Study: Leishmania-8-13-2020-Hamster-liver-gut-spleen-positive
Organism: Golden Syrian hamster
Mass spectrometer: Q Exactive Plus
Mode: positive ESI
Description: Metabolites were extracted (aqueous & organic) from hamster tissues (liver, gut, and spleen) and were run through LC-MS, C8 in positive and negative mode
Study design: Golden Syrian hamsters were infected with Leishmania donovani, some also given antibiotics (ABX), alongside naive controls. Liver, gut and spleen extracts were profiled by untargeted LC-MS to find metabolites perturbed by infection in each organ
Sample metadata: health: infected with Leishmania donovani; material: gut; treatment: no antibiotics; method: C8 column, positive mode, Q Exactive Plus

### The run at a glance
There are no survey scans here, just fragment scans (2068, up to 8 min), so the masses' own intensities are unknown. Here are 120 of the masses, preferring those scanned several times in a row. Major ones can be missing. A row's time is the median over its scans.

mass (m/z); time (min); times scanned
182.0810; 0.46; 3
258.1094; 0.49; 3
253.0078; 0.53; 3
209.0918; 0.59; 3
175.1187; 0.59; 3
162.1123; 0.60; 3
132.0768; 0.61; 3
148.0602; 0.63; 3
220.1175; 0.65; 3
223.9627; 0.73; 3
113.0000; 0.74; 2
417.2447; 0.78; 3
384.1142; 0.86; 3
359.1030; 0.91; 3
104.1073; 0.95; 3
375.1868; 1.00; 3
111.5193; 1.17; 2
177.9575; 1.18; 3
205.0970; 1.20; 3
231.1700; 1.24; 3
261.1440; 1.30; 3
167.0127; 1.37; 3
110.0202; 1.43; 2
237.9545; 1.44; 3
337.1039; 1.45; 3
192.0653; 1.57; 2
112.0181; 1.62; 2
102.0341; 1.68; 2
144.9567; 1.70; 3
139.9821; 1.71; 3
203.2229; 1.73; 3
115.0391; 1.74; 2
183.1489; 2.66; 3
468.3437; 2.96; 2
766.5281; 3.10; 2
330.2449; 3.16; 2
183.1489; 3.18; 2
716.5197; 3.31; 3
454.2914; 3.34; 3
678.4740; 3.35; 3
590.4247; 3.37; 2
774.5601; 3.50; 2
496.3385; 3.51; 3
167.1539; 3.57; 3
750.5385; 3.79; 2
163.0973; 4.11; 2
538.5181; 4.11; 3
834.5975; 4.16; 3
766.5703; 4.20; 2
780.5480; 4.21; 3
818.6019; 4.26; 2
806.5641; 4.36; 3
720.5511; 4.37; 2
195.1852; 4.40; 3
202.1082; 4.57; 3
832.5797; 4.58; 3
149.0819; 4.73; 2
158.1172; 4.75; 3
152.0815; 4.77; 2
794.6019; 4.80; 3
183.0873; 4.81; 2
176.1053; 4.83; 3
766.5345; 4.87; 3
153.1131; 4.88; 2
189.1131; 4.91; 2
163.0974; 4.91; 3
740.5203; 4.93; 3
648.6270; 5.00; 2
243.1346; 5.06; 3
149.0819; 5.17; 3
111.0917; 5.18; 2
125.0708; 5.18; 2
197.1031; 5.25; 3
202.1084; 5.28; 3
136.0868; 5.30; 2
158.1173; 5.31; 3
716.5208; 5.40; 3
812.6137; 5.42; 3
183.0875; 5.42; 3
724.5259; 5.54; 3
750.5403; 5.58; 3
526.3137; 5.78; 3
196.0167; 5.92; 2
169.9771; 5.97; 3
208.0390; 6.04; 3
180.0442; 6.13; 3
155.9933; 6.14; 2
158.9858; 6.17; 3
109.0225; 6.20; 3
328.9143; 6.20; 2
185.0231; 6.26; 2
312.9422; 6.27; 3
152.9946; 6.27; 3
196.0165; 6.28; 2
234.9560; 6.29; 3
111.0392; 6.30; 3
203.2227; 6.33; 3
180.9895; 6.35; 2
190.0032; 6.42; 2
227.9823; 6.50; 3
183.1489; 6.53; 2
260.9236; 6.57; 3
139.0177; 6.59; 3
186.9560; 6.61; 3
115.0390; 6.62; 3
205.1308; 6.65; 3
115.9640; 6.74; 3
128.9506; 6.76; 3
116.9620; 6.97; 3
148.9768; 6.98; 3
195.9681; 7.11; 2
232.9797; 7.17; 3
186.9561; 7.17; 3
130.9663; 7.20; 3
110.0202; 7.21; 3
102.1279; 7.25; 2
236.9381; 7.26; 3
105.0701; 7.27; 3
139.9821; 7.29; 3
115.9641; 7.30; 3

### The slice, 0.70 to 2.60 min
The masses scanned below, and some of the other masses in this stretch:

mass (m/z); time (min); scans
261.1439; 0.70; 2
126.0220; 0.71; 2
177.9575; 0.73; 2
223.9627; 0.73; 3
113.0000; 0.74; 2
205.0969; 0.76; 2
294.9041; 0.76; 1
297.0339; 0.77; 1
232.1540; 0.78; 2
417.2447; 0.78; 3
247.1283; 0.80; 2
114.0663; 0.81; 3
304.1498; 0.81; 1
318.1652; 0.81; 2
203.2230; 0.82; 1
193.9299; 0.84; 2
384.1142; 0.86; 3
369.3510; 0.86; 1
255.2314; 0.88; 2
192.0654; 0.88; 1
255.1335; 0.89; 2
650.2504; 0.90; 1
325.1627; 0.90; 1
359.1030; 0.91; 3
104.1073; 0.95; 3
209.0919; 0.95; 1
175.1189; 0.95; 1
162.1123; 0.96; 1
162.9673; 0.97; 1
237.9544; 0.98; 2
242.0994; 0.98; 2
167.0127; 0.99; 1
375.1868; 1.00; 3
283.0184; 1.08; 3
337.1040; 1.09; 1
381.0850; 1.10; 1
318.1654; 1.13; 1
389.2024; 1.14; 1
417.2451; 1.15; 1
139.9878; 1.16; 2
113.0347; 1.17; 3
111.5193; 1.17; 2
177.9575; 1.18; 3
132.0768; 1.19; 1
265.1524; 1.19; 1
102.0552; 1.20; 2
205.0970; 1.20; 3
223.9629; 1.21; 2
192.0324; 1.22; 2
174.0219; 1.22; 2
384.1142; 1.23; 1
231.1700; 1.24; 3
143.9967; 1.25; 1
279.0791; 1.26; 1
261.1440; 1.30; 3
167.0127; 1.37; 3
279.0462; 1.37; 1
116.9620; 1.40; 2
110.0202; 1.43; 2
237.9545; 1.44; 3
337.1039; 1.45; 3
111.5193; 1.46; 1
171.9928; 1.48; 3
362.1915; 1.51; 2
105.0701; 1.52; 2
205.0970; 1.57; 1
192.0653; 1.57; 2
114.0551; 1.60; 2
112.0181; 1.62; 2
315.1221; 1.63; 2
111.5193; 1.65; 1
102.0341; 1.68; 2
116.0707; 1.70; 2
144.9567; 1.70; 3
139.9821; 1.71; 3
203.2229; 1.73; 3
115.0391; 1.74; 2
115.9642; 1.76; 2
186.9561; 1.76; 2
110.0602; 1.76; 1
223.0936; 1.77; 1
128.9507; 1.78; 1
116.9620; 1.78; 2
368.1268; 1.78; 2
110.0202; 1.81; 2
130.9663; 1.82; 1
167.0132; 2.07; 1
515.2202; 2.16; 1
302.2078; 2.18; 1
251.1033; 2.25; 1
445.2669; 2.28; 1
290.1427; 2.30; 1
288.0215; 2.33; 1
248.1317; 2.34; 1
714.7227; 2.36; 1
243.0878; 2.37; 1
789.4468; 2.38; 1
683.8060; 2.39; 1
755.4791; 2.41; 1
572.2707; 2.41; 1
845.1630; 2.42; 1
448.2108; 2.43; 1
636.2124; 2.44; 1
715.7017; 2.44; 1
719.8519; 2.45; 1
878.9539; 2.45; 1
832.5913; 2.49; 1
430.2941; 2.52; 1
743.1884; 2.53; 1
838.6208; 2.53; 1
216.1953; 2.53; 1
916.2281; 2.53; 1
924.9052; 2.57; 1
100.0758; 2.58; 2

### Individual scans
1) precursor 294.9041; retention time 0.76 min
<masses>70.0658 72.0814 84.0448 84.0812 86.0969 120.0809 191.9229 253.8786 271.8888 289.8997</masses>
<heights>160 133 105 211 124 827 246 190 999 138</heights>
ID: Fragments with one fitting formula: 86.0969 C5H12N+, 84.0812 C5H10N+, 84.0448 C4H6NO+, 72.0814 C4H10N+, 70.0658 C4H8N+. Often a marker: 84.0812 (lysine or pipecolate immonium), 70.0658 (proline immonium); isomers are possible.

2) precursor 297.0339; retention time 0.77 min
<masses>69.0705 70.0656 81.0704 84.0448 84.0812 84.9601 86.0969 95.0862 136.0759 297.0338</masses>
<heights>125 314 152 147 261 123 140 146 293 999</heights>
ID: Fragments with one fitting formula: 95.0862 C7H11+, 86.0969 C5H12N+, 84.0812 C5H10N+, 84.0448 C4H6NO+, 81.0704 C6H9+, 70.0656 C4H8N+, 69.0705 C5H9+. Often a marker: 86.0969 (leucine or isoleucine immonium), 84.0812 (lysine or pipecolate immonium), 84.0448 (glutamate or glutamine fragment); isomers are possible.

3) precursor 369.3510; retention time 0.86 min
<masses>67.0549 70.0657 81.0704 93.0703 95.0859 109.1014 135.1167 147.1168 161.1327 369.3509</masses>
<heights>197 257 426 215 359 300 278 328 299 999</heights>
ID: Fragments with one fitting formula: 161.1327 C12H17+, 147.1168 C11H15+, 135.1167 C10H15+, 109.1014 C8H13+, 95.0859 C7H11+, 93.0703 C7H9+, 81.0704 C6H9+, 70.0657 C4H8N+, 67.0549 C5H7+. Often a marker: 70.0657 (proline immonium); isomers are possible.

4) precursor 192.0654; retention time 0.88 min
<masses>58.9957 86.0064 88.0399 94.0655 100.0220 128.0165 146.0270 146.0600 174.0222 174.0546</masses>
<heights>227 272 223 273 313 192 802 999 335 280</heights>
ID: Tentatively 5-hydroxyindole-3-acetic acid, O=C(O)Cc1c[nH]c2ccc(O)cc12 or a related isomer (C10H9NO3, [M+H]+).

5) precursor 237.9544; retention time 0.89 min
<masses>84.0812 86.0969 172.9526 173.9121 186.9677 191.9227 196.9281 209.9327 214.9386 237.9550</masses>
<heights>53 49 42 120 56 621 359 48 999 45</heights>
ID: Reads as inorganic or metal-containing ion. Confidence 0.80.

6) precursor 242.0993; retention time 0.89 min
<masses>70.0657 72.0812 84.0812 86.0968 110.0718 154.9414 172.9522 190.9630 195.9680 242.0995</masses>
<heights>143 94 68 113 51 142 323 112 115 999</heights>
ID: Composition C9H17NNaO5+; not identified further.

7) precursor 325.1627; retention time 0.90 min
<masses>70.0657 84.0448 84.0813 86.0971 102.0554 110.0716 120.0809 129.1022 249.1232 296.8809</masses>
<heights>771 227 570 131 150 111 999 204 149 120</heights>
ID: Fragments with one fitting formula: 120.0809 C8H10N+, 110.0716 C5H8N3+, 102.0554 C4H8NO2+, 86.0971 C5H12N+, 84.0813 C5H10N+, 84.0448 C4H6NO+, 70.0657 C4H8N+. Often a marker: 120.0809 (phenylalanine immonium), 84.0813 (lysine or pipecolate immonium), 84.0448 (glutamate or glutamine fragment); isomers are possible.

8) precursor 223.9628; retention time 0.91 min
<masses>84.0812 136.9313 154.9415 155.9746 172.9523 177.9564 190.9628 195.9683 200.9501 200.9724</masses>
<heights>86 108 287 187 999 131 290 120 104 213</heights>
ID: Reads as inorganic or metal-containing ion. Confidence 0.80.

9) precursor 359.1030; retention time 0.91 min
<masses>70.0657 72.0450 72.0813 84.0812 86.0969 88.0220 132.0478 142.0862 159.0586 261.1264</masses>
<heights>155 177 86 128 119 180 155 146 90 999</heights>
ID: [M+H]+ of C11H23N2O7PS, probably Phosphopantetheine, CC(C)(COP(=O)(O)O)C(O)C(=O)NCCC(=O)NCCS. Confidence 0.78.
Possible structures for C11H23N2O7PS [M+H]+ (probability): Phosphopantetheine, CC(C)(COP(=O)(O)O)C(O)C(=O)NCCC(=O)NCCS (0.78); other (0.22)
Fragment ions: m/z 70.0657 C4H8N+; m/z 72.0450 C3H6NO+; m/z 72.0813 C4H10N+; m/z 84.0812 C5H10N+; m/z 86.0969 C5H12N+; m/z 88.0220 C3H6NS+; m/z 132.0478 C5H10NOS+; m/z 142.0862 C7H12NO2+; m/z 159.0586 C6H11N2OS+; m/z 261.1264 C11H21N2O3S+ loss of H3PO4

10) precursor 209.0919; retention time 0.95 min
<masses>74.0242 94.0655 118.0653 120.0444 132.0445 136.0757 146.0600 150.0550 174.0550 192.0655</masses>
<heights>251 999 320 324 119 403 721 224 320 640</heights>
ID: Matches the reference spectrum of Kynurenine. Formula C10H12N2O3, ion [M+H]+, structure Nc1ccccc1C(=O)CC(N)C(=O)O. Class: Organooxygen compounds.
Fragment ions: m/z 74.0242 C2H4NO2+; m/z 94.0655 C6H8N+; m/z 118.0653 C8H8N+ loss of C2H5NO3; m/z 120.0444 C7H6NO+ loss of C3H7NO2; m/z 132.0445 C8H6NO+ loss of C2H7NO2; m/z 136.0757 C8H10NO+ loss of C2H3NO2; m/z 146.0600 C9H8NO+ loss of CH5NO2; m/z 150.0550 C8H8NO2+ loss of C2H5NO; m/z 174.0550 C10H8NO2+ loss of H2O + NH3; m/z 192.0655 C10H10NO3+ loss of NH3

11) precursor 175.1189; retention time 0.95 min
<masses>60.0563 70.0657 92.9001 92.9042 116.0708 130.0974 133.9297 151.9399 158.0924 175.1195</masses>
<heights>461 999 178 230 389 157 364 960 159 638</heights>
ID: [M+H]+ of C6H14N4O2, probably Arginine, NC(N)=NCCCC(N)C(=O)O. Confidence 0.86. Class: Carboxylic acids and derivatives.
Possible structures for C6H14N4O2 [M+H]+ (probability): Arginine, NC(N)=NCCCC(N)C(=O)O (0.86); other (0.14)
Fragment ions: m/z 70.0657 C4H8N+; m/z 116.0708 C5H10NO2+ loss of CH5N3; m/z 130.0974 C5H12N3O+ loss of CH3NO; m/z 158.0924 C6H12N3O2+ loss of NH3; m/z 175.1195 precursor

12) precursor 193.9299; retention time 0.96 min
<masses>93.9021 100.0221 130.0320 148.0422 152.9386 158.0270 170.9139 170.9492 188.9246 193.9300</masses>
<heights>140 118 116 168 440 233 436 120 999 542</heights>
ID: Likely iron adduct ion: FeC3H5NO3Cl+. Confidence 0.71.

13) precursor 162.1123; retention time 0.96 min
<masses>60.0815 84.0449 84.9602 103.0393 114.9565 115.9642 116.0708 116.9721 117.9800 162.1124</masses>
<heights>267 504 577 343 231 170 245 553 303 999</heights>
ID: Composition C7H16NO3+; not identified further.

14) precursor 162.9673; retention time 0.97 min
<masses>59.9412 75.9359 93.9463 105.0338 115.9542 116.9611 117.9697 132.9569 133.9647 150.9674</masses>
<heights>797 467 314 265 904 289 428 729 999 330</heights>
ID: Reads as inorganic or metal-containing ion. Confidence 0.80.

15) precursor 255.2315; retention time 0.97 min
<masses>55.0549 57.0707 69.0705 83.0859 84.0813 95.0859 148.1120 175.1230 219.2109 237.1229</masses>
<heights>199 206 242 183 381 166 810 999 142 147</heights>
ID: Losses from the precursor: 2 H2O to 219.2109. Fragments with one fitting formula: 95.0859 C7H11+, 83.0859 C6H11+, 69.0705 C5H9+, 57.0707 C4H9+, 55.0549 C4H7+.

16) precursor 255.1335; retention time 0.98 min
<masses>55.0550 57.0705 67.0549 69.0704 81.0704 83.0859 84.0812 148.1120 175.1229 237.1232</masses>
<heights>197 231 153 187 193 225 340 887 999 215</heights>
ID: Likely pyrraline, NC(CCCCn1c(C=O)ccc1CO)C(=O)O or a close isomer (C12H18N2O4, [M+H]+). Confidence 0.76.
Possible structures for C12H18N2O4 [M+H]+ (probability): pyrraline, NC(CCCCn1c(C=O)ccc1CO)C(=O)O (0.47); other (0.53)
Fragment ions: m/z 55.0550 C4H7+; m/z 57.0705 C4H9+; m/z 67.0549 C5H7+; m/z 69.0704 C5H9+; m/z 81.0704 C6H9+; m/z 83.0859 C6H11+; m/z 84.0812 C5H10N+; m/z 148.1120 C10H14N+; m/z 175.1229 C11H15N2+ loss of CH4O4; m/z 237.1232 C12H17N2O3+ loss of H2O

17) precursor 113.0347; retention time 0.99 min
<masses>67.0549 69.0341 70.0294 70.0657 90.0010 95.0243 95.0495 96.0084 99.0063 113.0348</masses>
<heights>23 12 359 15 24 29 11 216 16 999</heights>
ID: Tentatively Uracil, O=c1cc[nH]c(=O)[nH]1 (C4H4N2O2, [M+H]+). Confidence 0.66. Class: Diazines.
Possible structures for C4H4N2O2 [M+H]+ (probability): Uracil, O=c1cc[nH]c(=O)[nH]1 (0.66); other (0.34)
Fragment ions: m/z 70.0294 C3H4NO+ loss of HNCO; m/z 95.0243 C4H3N2O+ loss of H2O; m/z 96.0084 C4H2NO2+ loss of NH3; m/z 113.0348 precursor

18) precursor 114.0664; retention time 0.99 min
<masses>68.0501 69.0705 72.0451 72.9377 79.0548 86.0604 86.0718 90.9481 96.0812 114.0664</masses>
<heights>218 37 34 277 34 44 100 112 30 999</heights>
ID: Ion formula probably C4H8N3O+.

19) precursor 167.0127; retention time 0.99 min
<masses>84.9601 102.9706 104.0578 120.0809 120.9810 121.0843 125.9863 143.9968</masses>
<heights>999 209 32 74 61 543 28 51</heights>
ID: Reads as inorganic or metal-containing ion. This scan alone may not settle the call. Confidence 0.78.

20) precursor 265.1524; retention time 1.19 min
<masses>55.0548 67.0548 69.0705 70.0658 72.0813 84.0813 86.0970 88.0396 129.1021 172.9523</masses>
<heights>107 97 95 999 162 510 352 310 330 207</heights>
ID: Fragments with one fitting formula: 88.0396 C3H6NO2+, 86.0970 C5H12N+, 84.0813 C5H10N+, 72.0813 C4H10N+, 70.0658 C4H8N+, 69.0705 C5H9+, 67.0548 C5H7+, 55.0548 C4H7+. Often a marker: 86.0970 (leucine or isoleucine immonium), 84.0813 (lysine or pipecolate immonium), 70.0658 (proline immonium); isomers are possible.

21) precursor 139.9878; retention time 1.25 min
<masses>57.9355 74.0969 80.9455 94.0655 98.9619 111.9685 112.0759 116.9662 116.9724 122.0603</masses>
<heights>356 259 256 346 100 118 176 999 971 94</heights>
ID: Reads as inorganic or metal-containing ion. Confidence 0.80.

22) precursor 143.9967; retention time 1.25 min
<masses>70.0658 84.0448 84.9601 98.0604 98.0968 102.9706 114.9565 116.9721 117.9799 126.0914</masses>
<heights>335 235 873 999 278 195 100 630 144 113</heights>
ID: Likely calcium adduct ion: CaC4H5N2Na+. This scan alone may not settle the call. Confidence 0.76.

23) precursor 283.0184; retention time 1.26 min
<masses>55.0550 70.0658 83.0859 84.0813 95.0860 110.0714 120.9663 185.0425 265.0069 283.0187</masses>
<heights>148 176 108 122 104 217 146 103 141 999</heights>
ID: Losses from the precursor: H3PO4 to 185.0425, C6H10O5 to 120.9663. Fragments with one fitting formula: 70.0658 C4H8N+, 55.0550 C4H7+. Often a marker: 70.0658 (proline immonium); isomers are possible.

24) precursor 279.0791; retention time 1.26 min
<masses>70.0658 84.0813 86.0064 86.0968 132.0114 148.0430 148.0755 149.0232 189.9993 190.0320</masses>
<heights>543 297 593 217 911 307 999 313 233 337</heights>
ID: Tentatively O=C(O)C1CSC(Cc2c[nH]c3ccc(O)cc23)N1 (C13H14N2O3S, [M+H]+). Confidence 0.63.
Possible structures for C13H14N2O3S [M+H]+ (probability): O=C(O)C1CSC(Cc2c[nH]c3ccc(O)cc23)N1 (0.63); other (0.37)
Fragment ions: m/z 70.0658 C4H8N+; m/z 84.0813 C5H10N+; m/z 86.0064 C3H4NS+; m/z 132.0114 C4H6NO2S+; m/z 148.0430 C5H10NO2S+; m/z 148.0755 C9H10NO+; m/z 149.0232 C8H5O3+; m/z 190.0320 C10H8NOS+ loss of C3H7NO2

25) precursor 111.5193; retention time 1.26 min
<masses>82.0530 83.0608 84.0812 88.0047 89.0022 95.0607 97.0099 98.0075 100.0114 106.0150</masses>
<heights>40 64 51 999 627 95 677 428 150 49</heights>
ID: Unknown.

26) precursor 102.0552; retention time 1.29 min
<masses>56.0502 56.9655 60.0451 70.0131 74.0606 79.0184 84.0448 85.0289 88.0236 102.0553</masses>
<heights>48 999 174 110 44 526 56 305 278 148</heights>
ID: Ion formula probably C4H8NO2+. Much of the strong signal is not assigned to this ion.

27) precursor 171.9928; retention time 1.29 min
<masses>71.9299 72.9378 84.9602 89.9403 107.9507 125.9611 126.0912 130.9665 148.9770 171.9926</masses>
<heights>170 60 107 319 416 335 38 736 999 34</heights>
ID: Reads as inorganic or metal-containing ion. Confidence 0.80.

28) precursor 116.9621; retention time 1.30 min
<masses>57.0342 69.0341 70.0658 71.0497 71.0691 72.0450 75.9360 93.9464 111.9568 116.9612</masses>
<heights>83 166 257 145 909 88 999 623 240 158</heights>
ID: No annotation.

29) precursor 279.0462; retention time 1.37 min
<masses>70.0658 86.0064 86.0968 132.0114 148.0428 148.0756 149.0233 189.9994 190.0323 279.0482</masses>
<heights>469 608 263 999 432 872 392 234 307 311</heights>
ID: Likely formula C9H14N2O4S2 ([M+H]+, ion C9H15N2O4S2+). Confidence 0.77.
Possible structures for C9H14N2O4S2 [M+H]+ (probability): O=C(O)C1CSC(CC2NC(C(=O)O)CS2)N1 (in silico) (0.20); other (0.80)
Fragment ions: m/z 70.0658 C4H8N+; m/z 86.0064 C3H4NS+; m/z 86.0968 C5H12N+; m/z 132.0114 C4H6NO2S+; m/z 148.0428 C5H10NO2S+; m/z 148.0756 C9H10NO+; m/z 149.0233 C8H5O3+; m/z 189.9994 C6H8NO2S2+ loss of C3H7NO2; m/z 279.0482 precursor

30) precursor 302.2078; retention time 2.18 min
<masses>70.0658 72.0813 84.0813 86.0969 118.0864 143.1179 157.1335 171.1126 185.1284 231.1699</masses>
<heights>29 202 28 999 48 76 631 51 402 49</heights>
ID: Tentatively Ala-Ile-Val, CCC(C)C(NC(=O)C(C)N)C(=O)NC(C(=O)O)C(C)C or a related isomer (C14H27N3O4, [M+H]+). Confidence 0.58.
Fragment ions: m/z 72.0813 C4H10N+; m/z 86.0969 C5H12N+; m/z 118.0864 C5H12NO2+; m/z 143.1179 C7H15N2O+; m/z 157.1335 C8H17N2O+; m/z 171.1126 C8H15N2O2+; m/z 185.1284 C9H17N2O2+; m/z 231.1699 C11H23N2O3+ loss of C3H5NO

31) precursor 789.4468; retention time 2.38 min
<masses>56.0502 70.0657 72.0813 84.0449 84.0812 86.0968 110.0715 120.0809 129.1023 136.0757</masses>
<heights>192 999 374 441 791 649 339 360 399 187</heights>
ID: Ion formula probably C38H61N8O10+. Confidence 0.90. Class: Polypeptides. This scan alone may not settle the call.
Fragment ions: m/z 56.0502 C3H6N+; m/z 70.0657 C4H8N+; m/z 72.0813 C4H10N+; m/z 84.0449 C4H6NO+; m/z 84.0812 C5H10N+; m/z 86.0968 C5H12N+; m/z 110.0715 C5H8N3+; m/z 120.0809 C8H10N+; m/z 129.1023 C6H13N2O+; m/z 136.0757 C8H10NO+

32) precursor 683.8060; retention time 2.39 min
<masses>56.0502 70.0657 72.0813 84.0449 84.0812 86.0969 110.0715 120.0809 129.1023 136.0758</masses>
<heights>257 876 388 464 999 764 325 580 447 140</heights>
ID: Fragments with one fitting formula: 120.0809 C8H10N+, 110.0715 C5H8N3+, 86.0969 C5H12N+, 84.0812 C5H10N+, 84.0449 C4H6NO+, 72.0813 C4H10N+, 70.0657 C4H8N+, 56.0502 C3H6N+. Often a marker: 120.0809 (phenylalanine immonium), 110.0715 (histidine immonium), 86.0969 (leucine or isoleucine immonium); isomers are possible.

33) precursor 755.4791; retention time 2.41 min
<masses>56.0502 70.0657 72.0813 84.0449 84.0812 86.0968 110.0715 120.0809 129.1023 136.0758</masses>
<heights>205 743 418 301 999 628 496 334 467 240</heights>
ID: Fragments with one fitting formula: 120.0809 C8H10N+, 110.0715 C5H8N3+, 86.0968 C5H12N+, 84.0812 C5H10N+, 84.0449 C4H6NO+, 72.0813 C4H10N+, 70.0657 C4H8N+, 56.0502 C3H6N+. Often a marker: 120.0809 (phenylalanine immonium), 110.0715 (histidine immonium), 86.0968 (leucine or isoleucine immonium); isomers are possible.

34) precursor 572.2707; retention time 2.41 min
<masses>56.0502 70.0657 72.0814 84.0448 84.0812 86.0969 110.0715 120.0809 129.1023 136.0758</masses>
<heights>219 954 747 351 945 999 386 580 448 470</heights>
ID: Fragments with one fitting formula: 120.0809 C8H10N+, 110.0715 C5H8N3+, 86.0969 C5H12N+, 84.0812 C5H10N+, 84.0448 C4H6NO+, 72.0814 C4H10N+, 70.0657 C4H8N+, 56.0502 C3H6N+. Often a marker: 120.0809 (phenylalanine immonium), 110.0715 (histidine immonium), 84.0812 (lysine or pipecolate immonium); isomers are possible.

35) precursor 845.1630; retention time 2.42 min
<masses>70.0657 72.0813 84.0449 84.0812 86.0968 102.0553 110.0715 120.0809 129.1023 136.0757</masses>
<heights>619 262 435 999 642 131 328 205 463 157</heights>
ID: Fragments with one fitting formula: 120.0809 C8H10N+, 110.0715 C5H8N3+, 102.0553 C4H8NO2+, 86.0968 C5H12N+, 84.0812 C5H10N+, 84.0449 C4H6NO+, 72.0813 C4H10N+, 70.0657 C4H8N+. Often a marker: 120.0809 (phenylalanine immonium), 110.0715 (histidine immonium), 86.0968 (leucine or isoleucine immonium); isomers are possible.

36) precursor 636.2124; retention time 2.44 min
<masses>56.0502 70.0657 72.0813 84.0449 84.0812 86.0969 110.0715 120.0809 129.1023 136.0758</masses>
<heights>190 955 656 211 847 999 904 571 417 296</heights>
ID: Fragments with one fitting formula: 120.0809 C8H10N+, 110.0715 C5H8N3+, 86.0969 C5H12N+, 84.0812 C5H10N+, 84.0449 C4H6NO+, 72.0813 C4H10N+, 70.0657 C4H8N+, 56.0502 C3H6N+. Often a marker: 120.0809 (phenylalanine immonium), 110.0715 (histidine immonium), 86.0969 (leucine or isoleucine immonium); isomers are possible.

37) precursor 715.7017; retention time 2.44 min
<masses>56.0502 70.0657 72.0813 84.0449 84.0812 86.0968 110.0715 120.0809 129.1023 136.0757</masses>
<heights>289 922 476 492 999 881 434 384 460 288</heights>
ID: Fragments with one fitting formula: 120.0809 C8H10N+, 110.0715 C5H8N3+, 86.0968 C5H12N+, 84.0812 C5H10N+, 84.0449 C4H6NO+, 72.0813 C4H10N+, 70.0657 C4H8N+, 56.0502 C3H6N+. Often a marker: 120.0809 (phenylalanine immonium), 110.0715 (histidine immonium), 86.0968 (leucine or isoleucine immonium); isomers are possible. Tentative formulas, best first: C47H91N2O2+, score 0.10.

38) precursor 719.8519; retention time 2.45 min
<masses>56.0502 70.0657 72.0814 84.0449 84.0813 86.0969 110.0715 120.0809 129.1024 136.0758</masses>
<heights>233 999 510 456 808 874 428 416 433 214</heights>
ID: Fragments with one fitting formula: 120.0809 C8H10N+, 110.0715 C5H8N3+, 86.0969 C5H12N+, 84.0813 C5H10N+, 84.0449 C4H6NO+, 72.0814 C4H10N+, 70.0657 C4H8N+, 56.0502 C3H6N+. Often a marker: 120.0809 (phenylalanine immonium), 110.0715 (histidine immonium), 86.0969 (leucine or isoleucine immonium); isomers are possible.

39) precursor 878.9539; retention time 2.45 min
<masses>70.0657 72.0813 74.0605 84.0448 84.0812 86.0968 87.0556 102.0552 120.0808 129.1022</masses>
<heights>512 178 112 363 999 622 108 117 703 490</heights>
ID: Fragments with one fitting formula: 120.0808 C8H10N+, 102.0552 C4H8NO2+, 87.0556 C3H7N2O+, 86.0968 C5H12N+, 84.0812 C5H10N+, 84.0448 C4H6NO+, 74.0605 C3H8NO+, 72.0813 C4H10N+, 70.0657 C4H8N+. Often a marker: 120.0808 (phenylalanine immonium), 86.0968 (leucine or isoleucine immonium), 84.0812 (lysine or pipecolate immonium); isomers are possible.

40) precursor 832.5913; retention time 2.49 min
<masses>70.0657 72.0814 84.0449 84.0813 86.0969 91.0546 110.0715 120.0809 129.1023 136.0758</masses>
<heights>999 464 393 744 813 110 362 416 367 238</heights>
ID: Fragments with one fitting formula: 120.0809 C8H10N+, 110.0715 C5H8N3+, 91.0546 C7H7+, 86.0969 C5H12N+, 84.0813 C5H10N+, 84.0449 C4H6NO+, 72.0814 C4H10N+, 70.0657 C4H8N+. Often a marker: 120.0809 (phenylalanine immonium), 110.0715 (histidine immonium), 86.0969 (leucine or isoleucine immonium); isomers are possible.

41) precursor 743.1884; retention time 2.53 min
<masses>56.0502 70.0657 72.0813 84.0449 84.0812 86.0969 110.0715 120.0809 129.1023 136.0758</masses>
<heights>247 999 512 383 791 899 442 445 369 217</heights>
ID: Fragments with one fitting formula: 120.0809 C8H10N+, 110.0715 C5H8N3+, 86.0969 C5H12N+, 84.0812 C5H10N+, 84.0449 C4H6NO+, 72.0813 C4H10N+, 70.0657 C4H8N+, 56.0502 C3H6N+. Often a marker: 120.0809 (phenylalanine immonium), 110.0715 (histidine immonium), 86.0969 (leucine or isoleucine immonium); isomers are possible.

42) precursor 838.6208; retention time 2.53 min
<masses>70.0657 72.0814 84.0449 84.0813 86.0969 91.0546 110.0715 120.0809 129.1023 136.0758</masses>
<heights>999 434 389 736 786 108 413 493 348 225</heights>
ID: Fragments with one fitting formula: 120.0809 C8H10N+, 110.0715 C5H8N3+, 91.0546 C7H7+, 86.0969 C5H12N+, 84.0813 C5H10N+, 84.0449 C4H6NO+, 72.0814 C4H10N+, 70.0657 C4H8N+. Often a marker: 120.0809 (phenylalanine immonium), 110.0715 (histidine immonium), 86.0969 (leucine or isoleucine immonium); isomers are possible.

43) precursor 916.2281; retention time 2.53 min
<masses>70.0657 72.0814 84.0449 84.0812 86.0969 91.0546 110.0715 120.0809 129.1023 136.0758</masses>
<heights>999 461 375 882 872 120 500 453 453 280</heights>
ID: Fragments with one fitting formula: 120.0809 C8H10N+, 110.0715 C5H8N3+, 91.0546 C7H7+, 86.0969 C5H12N+, 84.0812 C5H10N+, 84.0449 C4H6NO+, 72.0814 C4H10N+, 70.0657 C4H8N+. Often a marker: 120.0809 (phenylalanine immonium), 110.0715 (histidine immonium), 86.0969 (leucine or isoleucine immonium); isomers are possible.

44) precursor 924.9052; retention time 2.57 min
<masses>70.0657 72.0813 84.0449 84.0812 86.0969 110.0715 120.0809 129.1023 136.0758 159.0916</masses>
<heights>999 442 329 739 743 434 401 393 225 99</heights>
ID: Fragments with one fitting formula: 159.0916 C10H11N2+, 120.0809 C8H10N+, 110.0715 C5H8N3+, 86.0969 C5H12N+, 84.0812 C5H10N+, 84.0449 C4H6NO+, 72.0813 C4H10N+, 70.0657 C4H8N+. Often a marker: 120.0809 (phenylalanine immonium), 110.0715 (histidine immonium), 86.0969 (leucine or isoleucine immonium); isomers are possible.

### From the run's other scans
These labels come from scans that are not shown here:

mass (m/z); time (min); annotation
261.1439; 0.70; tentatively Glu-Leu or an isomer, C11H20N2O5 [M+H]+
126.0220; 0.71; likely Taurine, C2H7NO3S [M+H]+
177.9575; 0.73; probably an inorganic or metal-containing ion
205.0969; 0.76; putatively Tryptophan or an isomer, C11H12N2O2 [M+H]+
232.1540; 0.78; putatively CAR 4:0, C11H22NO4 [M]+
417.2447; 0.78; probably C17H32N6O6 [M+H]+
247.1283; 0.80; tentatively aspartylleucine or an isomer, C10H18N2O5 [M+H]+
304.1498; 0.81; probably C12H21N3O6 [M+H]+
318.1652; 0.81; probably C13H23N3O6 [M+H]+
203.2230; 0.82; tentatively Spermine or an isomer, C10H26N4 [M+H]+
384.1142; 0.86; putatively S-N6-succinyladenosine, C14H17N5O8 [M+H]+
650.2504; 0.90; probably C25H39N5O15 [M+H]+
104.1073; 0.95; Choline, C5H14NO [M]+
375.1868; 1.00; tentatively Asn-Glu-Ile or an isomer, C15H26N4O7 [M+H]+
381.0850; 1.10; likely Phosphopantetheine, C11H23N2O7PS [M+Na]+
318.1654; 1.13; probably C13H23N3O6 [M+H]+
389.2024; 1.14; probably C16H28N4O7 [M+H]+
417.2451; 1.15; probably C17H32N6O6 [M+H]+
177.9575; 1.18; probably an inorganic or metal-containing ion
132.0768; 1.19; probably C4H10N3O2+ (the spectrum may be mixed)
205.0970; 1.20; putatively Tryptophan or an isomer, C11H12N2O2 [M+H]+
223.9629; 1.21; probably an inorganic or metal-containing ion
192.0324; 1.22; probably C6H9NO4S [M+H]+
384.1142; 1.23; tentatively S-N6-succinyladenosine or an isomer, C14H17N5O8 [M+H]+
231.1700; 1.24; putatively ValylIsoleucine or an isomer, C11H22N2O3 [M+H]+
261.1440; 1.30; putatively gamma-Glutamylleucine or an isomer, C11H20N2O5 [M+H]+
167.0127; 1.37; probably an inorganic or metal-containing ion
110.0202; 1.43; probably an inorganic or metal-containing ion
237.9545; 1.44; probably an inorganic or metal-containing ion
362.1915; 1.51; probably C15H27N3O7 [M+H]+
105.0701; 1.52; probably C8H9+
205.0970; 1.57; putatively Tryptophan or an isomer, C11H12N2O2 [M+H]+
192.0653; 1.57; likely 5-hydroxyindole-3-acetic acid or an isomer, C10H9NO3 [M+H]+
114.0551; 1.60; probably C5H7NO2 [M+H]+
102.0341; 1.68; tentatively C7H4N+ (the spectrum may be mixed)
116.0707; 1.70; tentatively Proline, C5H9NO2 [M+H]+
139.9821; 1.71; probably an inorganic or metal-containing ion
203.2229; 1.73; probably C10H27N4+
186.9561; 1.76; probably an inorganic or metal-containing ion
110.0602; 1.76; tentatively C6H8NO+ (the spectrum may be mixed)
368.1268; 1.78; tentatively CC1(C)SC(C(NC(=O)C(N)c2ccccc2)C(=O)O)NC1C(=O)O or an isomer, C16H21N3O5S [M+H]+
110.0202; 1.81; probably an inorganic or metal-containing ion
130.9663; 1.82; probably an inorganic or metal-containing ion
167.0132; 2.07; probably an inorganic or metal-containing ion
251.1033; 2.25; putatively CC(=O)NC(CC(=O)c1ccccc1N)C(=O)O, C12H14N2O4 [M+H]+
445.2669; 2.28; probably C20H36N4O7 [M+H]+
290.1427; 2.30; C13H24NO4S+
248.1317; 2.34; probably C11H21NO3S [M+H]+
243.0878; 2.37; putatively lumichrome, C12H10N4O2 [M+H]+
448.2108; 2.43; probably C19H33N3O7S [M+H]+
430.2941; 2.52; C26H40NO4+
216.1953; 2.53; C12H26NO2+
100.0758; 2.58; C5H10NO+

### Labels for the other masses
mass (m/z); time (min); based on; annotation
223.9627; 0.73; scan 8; probably an inorganic or metal-containing ion
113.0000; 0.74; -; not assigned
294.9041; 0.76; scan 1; not assigned
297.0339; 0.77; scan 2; not assigned
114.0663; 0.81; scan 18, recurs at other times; tentatively C4H8N3O+ (perhaps background, or a peak's tail)
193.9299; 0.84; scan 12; probably an iron adduct ion
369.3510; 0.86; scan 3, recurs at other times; not assigned (perhaps background, or a peak's tail)
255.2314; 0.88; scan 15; not assigned
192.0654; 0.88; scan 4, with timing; tentatively 5-hydroxyindole-3-acetic acid or an isomer, C10H9NO3 [M+H]+, though it may just be [M+H-NH3]+ of the molecule that gives 209.0919 (putatively Kynurenine)
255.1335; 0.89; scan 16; likely pyrraline or an isomer, C12H18N2O4 [M+H]+
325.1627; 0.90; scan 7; not assigned
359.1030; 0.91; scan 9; likely Phosphopantetheine, C11H23N2O7PS [M+H]+
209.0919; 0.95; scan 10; putatively Kynurenine, C10H12N2O3 [M+H]+
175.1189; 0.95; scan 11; likely Arginine, C6H14N4O2 [M+H]+
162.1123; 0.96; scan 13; probably C7H16NO3+
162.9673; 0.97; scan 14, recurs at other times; probably an inorganic or metal-containing ion (perhaps background, or a peak's tail)
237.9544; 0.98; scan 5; probably an inorganic or metal-containing ion
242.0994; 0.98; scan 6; probably C9H17NNaO5+
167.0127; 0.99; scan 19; probably an inorganic or metal-containing ion
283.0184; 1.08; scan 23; not assigned
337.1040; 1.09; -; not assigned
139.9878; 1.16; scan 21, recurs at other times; probably an inorganic or metal-containing ion (perhaps background, or a peak's tail)
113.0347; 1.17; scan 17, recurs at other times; tentatively Uracil, C4H4N2O2 [M+H]+ (perhaps background, or a peak's tail)
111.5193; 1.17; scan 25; not assigned
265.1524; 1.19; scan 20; not assigned
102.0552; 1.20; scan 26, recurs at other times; tentatively C4H8NO2+ (the spectrum may be mixed) (perhaps background, or a peak's tail)
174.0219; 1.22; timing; probably [M+H-H2O]+ of the molecule that gives 192.0324 (C6H9NO4S)
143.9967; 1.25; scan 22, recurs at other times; probably a calcium adduct ion (perhaps background, or a peak's tail)
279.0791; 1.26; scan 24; tentatively O=C(O)C1CSC(Cc2c[nH]c3ccc(O)cc23)N1, C13H14N2O3S [M+H]+
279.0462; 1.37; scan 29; probably C9H14N2O4S2 [M+H]+
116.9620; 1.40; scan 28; not assigned
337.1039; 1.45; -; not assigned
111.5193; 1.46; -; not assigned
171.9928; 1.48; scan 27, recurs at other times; probably an inorganic or metal-containing ion (perhaps background, or a peak's tail)
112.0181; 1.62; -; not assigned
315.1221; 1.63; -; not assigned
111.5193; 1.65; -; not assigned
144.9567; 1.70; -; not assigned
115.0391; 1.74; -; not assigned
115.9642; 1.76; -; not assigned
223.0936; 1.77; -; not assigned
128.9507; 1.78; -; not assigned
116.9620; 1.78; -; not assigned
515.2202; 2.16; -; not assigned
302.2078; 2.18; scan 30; tentatively Ala-Ile-Val or an isomer, C14H27N3O4 [M+H]+
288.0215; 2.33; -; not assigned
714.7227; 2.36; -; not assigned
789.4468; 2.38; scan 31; tentatively C38H61N8O10+
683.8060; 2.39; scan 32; not assigned
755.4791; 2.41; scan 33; not assigned
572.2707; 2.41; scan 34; not assigned
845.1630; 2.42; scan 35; not assigned
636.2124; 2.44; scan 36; not assigned
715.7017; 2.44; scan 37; not assigned
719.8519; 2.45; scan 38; not assigned
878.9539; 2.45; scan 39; not assigned
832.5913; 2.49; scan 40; not assigned
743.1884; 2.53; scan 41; not assigned
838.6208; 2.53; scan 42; not assigned
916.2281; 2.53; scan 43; not assigned
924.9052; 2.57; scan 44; not assigned

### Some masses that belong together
- At 1.22 min, 2 masses probably come from one molecule, C6H9NO4S: 192.0324 [M+H]+ and 174.0219 [M+H-H2O]+.